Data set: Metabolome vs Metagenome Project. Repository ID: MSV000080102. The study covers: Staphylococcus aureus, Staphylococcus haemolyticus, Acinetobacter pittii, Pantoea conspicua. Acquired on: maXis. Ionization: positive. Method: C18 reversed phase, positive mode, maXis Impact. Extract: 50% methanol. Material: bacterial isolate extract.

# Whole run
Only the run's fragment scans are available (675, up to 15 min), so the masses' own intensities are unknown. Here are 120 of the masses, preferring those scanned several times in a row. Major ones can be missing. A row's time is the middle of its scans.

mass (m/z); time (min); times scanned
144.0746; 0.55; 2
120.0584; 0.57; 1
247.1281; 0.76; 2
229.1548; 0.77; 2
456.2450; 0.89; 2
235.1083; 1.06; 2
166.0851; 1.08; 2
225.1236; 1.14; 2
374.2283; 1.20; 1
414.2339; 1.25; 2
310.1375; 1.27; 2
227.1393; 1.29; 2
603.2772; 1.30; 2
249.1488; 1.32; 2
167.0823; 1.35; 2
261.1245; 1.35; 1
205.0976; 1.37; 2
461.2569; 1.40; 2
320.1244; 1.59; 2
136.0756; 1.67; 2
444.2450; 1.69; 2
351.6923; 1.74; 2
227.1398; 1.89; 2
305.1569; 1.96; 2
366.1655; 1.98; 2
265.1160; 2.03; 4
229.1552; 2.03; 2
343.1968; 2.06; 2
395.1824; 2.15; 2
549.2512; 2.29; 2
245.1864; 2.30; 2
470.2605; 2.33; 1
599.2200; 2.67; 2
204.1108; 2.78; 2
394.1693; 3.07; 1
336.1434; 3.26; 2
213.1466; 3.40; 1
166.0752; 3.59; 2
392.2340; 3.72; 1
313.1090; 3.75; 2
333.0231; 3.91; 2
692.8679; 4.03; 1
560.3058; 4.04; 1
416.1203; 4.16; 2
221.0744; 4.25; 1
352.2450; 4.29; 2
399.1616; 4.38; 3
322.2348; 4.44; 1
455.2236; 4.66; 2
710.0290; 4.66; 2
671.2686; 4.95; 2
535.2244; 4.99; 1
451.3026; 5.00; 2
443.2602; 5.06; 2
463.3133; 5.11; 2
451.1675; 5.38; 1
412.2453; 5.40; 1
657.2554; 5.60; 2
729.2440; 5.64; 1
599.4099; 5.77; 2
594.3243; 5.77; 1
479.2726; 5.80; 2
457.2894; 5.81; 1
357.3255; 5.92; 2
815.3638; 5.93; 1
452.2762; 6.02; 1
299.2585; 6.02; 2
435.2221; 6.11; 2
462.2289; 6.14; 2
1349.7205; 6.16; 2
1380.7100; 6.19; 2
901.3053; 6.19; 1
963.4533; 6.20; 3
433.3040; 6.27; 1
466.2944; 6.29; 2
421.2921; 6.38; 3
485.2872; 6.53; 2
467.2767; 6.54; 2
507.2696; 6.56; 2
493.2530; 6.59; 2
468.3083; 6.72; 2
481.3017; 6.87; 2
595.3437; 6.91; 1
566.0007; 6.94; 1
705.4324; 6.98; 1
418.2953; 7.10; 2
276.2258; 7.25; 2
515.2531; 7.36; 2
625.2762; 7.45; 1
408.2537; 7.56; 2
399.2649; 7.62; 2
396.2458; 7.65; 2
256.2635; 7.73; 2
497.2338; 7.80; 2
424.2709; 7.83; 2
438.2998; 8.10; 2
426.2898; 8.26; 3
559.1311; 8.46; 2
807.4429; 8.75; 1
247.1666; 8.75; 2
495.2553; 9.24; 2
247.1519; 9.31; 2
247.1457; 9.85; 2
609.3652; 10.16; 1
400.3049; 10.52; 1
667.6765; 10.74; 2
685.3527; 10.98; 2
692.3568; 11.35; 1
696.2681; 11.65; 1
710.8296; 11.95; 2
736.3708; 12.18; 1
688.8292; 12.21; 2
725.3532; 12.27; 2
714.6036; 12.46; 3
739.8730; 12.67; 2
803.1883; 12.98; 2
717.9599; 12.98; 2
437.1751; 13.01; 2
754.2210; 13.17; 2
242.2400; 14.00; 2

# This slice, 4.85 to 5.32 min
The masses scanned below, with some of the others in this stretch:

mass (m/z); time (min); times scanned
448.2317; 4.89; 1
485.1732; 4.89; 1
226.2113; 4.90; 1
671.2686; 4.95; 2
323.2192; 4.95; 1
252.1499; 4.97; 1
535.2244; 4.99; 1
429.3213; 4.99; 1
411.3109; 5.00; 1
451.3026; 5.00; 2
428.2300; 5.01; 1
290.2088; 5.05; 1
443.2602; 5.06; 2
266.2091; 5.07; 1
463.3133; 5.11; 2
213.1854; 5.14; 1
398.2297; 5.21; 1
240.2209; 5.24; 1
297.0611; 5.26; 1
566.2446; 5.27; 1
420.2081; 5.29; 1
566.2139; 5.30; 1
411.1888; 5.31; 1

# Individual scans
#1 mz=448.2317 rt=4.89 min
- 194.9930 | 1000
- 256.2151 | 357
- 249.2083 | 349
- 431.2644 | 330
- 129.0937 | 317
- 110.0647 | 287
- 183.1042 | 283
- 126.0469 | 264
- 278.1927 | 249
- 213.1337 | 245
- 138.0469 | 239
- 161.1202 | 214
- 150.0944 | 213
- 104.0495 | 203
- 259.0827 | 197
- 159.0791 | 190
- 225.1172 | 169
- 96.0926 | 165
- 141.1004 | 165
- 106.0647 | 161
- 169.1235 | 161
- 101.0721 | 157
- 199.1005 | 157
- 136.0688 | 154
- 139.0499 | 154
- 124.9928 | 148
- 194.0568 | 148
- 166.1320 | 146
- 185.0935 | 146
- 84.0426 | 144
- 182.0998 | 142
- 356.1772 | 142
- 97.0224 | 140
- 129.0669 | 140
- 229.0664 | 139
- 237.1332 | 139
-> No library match. No confident formula. Fragments with one fitting formula: 139.0499 C6H7N2O2+, 106.0647 C7H8N+, 104.0495 C7H6N+.

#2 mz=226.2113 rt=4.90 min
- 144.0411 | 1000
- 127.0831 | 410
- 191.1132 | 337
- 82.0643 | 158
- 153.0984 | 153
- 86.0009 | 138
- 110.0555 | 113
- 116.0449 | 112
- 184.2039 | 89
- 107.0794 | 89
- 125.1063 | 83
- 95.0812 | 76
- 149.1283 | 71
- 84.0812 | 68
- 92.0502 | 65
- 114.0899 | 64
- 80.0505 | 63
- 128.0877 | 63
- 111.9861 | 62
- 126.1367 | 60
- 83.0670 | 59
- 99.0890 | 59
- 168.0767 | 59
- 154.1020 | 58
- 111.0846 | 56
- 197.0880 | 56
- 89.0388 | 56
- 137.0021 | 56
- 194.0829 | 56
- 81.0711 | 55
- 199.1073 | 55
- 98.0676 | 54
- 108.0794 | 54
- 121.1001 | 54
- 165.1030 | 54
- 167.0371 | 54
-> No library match. No confident formula.

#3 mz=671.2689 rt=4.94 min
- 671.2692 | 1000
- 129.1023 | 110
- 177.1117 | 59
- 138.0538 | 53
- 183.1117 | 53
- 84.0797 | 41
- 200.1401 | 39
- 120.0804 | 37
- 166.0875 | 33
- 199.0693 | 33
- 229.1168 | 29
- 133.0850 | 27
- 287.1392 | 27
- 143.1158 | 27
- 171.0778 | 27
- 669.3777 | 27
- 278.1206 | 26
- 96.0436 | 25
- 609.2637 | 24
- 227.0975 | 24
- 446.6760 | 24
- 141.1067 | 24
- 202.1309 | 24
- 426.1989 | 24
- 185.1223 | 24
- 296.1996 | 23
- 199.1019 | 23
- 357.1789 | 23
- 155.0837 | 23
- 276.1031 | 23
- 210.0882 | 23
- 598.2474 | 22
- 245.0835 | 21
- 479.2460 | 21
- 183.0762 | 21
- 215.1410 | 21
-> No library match. No confident formula. Fragments with one fitting formula: 129.1023 C6H13N2O+, 120.0804 C8H10N+, 84.0797 C5H10N+. Commonly read as 120.0804 (phenylalanine immonium), 84.0797 (lysine or pipecolate immonium), though other structures fit.

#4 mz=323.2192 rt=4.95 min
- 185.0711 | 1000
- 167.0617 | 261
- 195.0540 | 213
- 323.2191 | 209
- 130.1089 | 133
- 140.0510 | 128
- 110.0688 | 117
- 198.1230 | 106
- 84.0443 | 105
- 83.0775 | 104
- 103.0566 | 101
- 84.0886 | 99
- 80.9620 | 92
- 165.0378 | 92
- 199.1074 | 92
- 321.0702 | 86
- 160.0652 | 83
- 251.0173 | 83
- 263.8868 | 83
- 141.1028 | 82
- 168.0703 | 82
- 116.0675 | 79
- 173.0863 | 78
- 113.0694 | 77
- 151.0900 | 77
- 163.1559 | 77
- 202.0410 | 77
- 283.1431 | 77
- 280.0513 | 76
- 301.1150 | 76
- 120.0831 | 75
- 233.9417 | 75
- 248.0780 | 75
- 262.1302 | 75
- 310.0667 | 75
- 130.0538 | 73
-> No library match. No confident formula. Fragments with one fitting formula: 163.1559 C6H19N4O+, 84.0443 C4H6NO+.

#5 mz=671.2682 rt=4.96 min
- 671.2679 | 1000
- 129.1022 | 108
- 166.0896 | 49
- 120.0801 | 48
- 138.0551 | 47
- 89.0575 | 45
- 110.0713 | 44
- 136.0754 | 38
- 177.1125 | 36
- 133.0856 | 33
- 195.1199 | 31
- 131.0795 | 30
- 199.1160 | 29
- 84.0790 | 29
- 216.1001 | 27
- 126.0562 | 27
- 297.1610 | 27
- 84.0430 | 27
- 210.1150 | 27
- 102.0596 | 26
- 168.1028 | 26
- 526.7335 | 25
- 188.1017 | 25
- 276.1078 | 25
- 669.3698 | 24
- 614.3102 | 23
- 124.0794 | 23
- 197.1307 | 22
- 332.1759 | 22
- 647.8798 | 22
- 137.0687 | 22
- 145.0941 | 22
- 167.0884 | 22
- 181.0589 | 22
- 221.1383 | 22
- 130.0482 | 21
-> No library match. No confident formula. Fragments with one fitting formula: 138.0551 C7H8NO2+, 129.1022 C6H13N2O+, 120.0801 C8H10N+. Commonly read as 120.0801 (phenylalanine immonium), though other structures fit.

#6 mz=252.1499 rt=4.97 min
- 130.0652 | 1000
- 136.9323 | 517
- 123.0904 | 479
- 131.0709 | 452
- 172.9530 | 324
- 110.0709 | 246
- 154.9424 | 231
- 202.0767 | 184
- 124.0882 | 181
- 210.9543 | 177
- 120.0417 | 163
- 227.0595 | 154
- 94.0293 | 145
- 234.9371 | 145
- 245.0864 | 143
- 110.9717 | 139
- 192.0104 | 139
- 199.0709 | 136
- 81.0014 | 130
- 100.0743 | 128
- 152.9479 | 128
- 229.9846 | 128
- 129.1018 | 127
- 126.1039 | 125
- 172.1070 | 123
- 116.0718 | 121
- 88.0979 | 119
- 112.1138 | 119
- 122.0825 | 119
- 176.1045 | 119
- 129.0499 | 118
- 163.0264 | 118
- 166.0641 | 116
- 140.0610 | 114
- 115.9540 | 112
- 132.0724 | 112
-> Best ion formula, uncertain: C16H18N3+. A better scan would help confirm this. Some main peaks are unassigned, so the spectrum may be mixed.

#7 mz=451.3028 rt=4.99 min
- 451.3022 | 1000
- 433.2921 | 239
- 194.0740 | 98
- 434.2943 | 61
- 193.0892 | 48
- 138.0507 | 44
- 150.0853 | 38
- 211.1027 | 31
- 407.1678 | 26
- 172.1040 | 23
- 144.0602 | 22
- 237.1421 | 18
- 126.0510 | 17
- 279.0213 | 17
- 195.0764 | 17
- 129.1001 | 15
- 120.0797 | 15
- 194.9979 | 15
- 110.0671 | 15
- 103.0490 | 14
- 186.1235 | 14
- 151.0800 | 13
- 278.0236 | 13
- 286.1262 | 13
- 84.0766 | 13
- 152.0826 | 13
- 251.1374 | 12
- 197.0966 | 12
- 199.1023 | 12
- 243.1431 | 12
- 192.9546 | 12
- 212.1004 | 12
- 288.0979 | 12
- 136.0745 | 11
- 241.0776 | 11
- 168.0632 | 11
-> Best ion formula, uncertain: C24H44NaO6+.

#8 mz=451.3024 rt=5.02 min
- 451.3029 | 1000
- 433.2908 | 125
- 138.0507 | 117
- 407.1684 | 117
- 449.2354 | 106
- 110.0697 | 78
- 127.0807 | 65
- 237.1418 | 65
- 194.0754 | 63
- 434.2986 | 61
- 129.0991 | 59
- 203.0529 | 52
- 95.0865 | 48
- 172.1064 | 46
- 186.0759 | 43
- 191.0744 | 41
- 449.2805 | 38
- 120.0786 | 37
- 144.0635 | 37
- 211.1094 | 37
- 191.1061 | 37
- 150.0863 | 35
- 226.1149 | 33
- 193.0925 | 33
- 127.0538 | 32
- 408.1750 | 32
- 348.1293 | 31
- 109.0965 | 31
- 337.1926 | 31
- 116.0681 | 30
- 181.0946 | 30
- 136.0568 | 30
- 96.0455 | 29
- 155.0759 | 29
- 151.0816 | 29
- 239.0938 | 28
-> Best ion formula, uncertain: C24H44NaO6+.

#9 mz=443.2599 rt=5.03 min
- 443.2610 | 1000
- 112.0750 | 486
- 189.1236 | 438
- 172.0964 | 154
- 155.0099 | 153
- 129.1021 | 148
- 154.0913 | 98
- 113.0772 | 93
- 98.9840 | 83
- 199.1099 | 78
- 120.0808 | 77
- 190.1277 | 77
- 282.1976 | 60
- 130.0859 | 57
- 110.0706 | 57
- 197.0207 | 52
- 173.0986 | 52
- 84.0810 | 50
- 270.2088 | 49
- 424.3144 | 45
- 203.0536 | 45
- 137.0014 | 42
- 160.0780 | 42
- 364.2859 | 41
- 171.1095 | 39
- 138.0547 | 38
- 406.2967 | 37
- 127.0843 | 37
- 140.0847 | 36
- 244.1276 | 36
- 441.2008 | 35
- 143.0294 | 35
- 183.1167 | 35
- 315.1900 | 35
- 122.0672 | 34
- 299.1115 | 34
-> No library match. No confident formula. Fragments with one fitting formula: 120.0808 C8H10N+, 110.0706 C5H8N3+, 84.0810 C5H10N+. Commonly read as 120.0808 (phenylalanine immonium), though other structures fit.

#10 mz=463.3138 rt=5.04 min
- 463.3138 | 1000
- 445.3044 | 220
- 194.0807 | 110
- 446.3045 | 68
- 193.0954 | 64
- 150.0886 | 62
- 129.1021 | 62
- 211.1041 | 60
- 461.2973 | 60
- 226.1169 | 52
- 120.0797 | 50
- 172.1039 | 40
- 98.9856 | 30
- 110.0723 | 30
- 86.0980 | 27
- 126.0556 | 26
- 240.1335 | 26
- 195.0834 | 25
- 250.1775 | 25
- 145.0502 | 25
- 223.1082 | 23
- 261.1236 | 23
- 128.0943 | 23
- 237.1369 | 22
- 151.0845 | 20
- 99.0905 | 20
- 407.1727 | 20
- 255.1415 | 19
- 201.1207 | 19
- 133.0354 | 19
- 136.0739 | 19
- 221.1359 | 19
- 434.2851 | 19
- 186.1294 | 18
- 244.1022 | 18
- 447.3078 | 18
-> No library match. No confident formula. Neutral losses: H2O to 445.3044. Fragments with one fitting formula: 126.0556 C6H8NO2+, 120.0797 C8H10N+, 99.0905 C5H11N2+. Commonly read as 120.0797 (phenylalanine immonium), though other structures fit.

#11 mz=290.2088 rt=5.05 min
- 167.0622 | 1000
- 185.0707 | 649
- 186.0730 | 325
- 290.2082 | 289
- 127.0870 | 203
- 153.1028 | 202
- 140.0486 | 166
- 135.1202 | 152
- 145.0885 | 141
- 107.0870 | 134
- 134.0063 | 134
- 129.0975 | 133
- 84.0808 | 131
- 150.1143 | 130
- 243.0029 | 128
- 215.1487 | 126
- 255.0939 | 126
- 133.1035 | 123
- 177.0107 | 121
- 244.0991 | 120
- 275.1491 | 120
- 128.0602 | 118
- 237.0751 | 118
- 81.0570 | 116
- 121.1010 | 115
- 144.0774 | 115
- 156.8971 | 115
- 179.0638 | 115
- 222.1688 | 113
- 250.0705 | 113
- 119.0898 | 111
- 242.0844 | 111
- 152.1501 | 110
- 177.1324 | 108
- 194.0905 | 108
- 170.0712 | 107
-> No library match. No confident formula. Fragments with one fitting formula: 127.0870 C6H11N2O+, 121.1010 C9H13+, 84.0808 C5H10N+.

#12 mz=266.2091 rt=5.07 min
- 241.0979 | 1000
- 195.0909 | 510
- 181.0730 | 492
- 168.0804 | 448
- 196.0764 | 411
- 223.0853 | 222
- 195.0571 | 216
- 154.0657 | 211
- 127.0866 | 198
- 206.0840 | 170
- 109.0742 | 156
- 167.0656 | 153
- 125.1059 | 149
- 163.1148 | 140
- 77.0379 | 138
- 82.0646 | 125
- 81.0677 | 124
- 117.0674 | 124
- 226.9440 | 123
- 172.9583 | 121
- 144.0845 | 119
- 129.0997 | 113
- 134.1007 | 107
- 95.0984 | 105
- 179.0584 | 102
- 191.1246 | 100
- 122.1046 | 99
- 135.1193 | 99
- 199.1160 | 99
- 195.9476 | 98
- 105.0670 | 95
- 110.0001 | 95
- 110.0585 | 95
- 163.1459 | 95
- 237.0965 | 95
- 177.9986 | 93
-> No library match. No confident formula. Fragments with one fitting formula: 82.0646 C5H8N+, 77.0379 C6H5+.

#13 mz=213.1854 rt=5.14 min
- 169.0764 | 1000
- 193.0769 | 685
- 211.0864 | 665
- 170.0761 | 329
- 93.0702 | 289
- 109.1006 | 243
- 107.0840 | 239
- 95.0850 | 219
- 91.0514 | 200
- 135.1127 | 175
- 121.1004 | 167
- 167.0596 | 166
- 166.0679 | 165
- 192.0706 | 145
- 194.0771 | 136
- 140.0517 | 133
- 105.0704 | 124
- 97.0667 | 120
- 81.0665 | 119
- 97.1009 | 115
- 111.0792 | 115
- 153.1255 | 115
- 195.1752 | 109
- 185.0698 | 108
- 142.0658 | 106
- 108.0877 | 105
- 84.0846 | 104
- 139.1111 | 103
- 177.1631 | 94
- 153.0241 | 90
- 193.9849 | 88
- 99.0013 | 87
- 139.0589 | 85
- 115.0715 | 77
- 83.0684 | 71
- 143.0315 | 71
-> Best ion formula, uncertain: C13H25O2+. Some main peaks are unassigned, so the spectrum may be mixed.

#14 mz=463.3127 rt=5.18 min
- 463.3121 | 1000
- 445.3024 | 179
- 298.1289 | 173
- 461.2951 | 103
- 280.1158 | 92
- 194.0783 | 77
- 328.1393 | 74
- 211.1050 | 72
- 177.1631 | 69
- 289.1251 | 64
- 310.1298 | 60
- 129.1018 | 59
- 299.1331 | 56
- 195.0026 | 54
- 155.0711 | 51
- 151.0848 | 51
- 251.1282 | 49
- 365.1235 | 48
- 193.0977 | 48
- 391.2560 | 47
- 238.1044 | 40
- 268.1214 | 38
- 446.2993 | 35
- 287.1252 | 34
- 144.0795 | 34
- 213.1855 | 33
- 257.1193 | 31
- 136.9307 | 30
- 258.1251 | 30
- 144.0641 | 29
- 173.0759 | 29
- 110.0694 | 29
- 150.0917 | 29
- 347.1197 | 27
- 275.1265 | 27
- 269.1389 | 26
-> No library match. No confident formula. Neutral losses: H2O to 445.3024. Fragments with one fitting formula: 150.0917 C9H12NO+.

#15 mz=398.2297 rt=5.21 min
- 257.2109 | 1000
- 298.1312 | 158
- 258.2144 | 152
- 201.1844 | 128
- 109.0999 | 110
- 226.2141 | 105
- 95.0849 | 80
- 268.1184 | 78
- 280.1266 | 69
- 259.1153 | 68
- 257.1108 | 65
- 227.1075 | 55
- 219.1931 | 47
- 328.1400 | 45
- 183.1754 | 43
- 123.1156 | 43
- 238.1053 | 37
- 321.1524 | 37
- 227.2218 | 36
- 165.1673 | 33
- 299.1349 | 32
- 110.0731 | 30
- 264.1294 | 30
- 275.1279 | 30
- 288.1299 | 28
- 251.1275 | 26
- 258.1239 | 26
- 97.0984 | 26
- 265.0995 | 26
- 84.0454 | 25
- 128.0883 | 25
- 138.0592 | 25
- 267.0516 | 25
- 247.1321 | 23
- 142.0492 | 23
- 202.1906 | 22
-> lysophosphatidylethanolamine; LPE 12:0; C17H36NO7P; [M+H]+. The spectrum gives chain length, not branching or attachment site.
Peak formulas, by exact mass: m/z 95.0849 C7H11+ | m/z 123.1156 C9H15+ | m/z 201.1844 C12H25O2+ loss of C5H12NO5P | m/z 257.2109 C15H29O3+ loss of C2H8NO4P | m/z 298.1312 C15H23O4P+•

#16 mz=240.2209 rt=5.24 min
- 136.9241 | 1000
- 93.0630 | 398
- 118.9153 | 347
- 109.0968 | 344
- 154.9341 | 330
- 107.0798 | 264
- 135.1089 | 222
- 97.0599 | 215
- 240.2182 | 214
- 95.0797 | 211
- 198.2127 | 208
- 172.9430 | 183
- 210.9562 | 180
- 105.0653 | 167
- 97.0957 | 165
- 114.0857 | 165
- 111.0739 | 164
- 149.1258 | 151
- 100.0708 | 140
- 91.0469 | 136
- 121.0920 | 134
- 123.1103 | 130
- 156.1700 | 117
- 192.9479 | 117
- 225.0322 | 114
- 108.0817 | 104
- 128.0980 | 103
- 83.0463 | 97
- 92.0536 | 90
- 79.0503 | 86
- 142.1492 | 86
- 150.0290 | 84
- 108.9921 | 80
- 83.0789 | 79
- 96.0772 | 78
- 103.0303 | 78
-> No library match. No confident formula.

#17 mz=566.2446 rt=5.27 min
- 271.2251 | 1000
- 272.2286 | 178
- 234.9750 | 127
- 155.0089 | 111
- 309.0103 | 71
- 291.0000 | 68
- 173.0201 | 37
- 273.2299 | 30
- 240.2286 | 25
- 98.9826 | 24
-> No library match. No confident formula.

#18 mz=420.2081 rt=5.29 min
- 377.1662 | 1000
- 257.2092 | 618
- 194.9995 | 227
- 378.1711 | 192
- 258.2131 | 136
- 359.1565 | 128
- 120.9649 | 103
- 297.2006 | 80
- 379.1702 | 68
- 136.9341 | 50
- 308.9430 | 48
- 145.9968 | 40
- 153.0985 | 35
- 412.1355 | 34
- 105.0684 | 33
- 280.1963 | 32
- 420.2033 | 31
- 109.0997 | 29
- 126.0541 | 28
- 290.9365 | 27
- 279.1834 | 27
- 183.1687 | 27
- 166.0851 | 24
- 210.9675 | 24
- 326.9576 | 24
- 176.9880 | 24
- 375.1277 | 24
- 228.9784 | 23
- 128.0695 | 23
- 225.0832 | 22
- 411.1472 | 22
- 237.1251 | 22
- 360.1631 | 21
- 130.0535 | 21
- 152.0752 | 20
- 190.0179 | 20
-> Best ion formula, uncertain: C25H27FN3O2+.

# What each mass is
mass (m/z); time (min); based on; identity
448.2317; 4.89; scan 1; unknown
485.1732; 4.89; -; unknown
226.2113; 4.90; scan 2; unknown
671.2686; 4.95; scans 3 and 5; unknown
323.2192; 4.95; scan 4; unknown
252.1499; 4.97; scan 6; tentatively C16H18N3+ (the spectrum may be mixed)
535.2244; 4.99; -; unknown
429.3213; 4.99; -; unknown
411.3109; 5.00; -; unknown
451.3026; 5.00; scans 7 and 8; tentatively C24H44NaO6+
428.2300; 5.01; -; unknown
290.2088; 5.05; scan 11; unknown
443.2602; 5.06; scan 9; unknown
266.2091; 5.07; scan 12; unknown
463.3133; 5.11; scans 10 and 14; unknown
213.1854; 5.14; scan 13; tentatively C13H25O2+ (the spectrum may be mixed)
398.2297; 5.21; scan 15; LPE 12:0, C17H36NO7P [M+H]+
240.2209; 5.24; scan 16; unknown
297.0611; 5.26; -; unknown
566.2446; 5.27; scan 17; unknown
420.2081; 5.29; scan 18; tentatively C25H27FN3O2+
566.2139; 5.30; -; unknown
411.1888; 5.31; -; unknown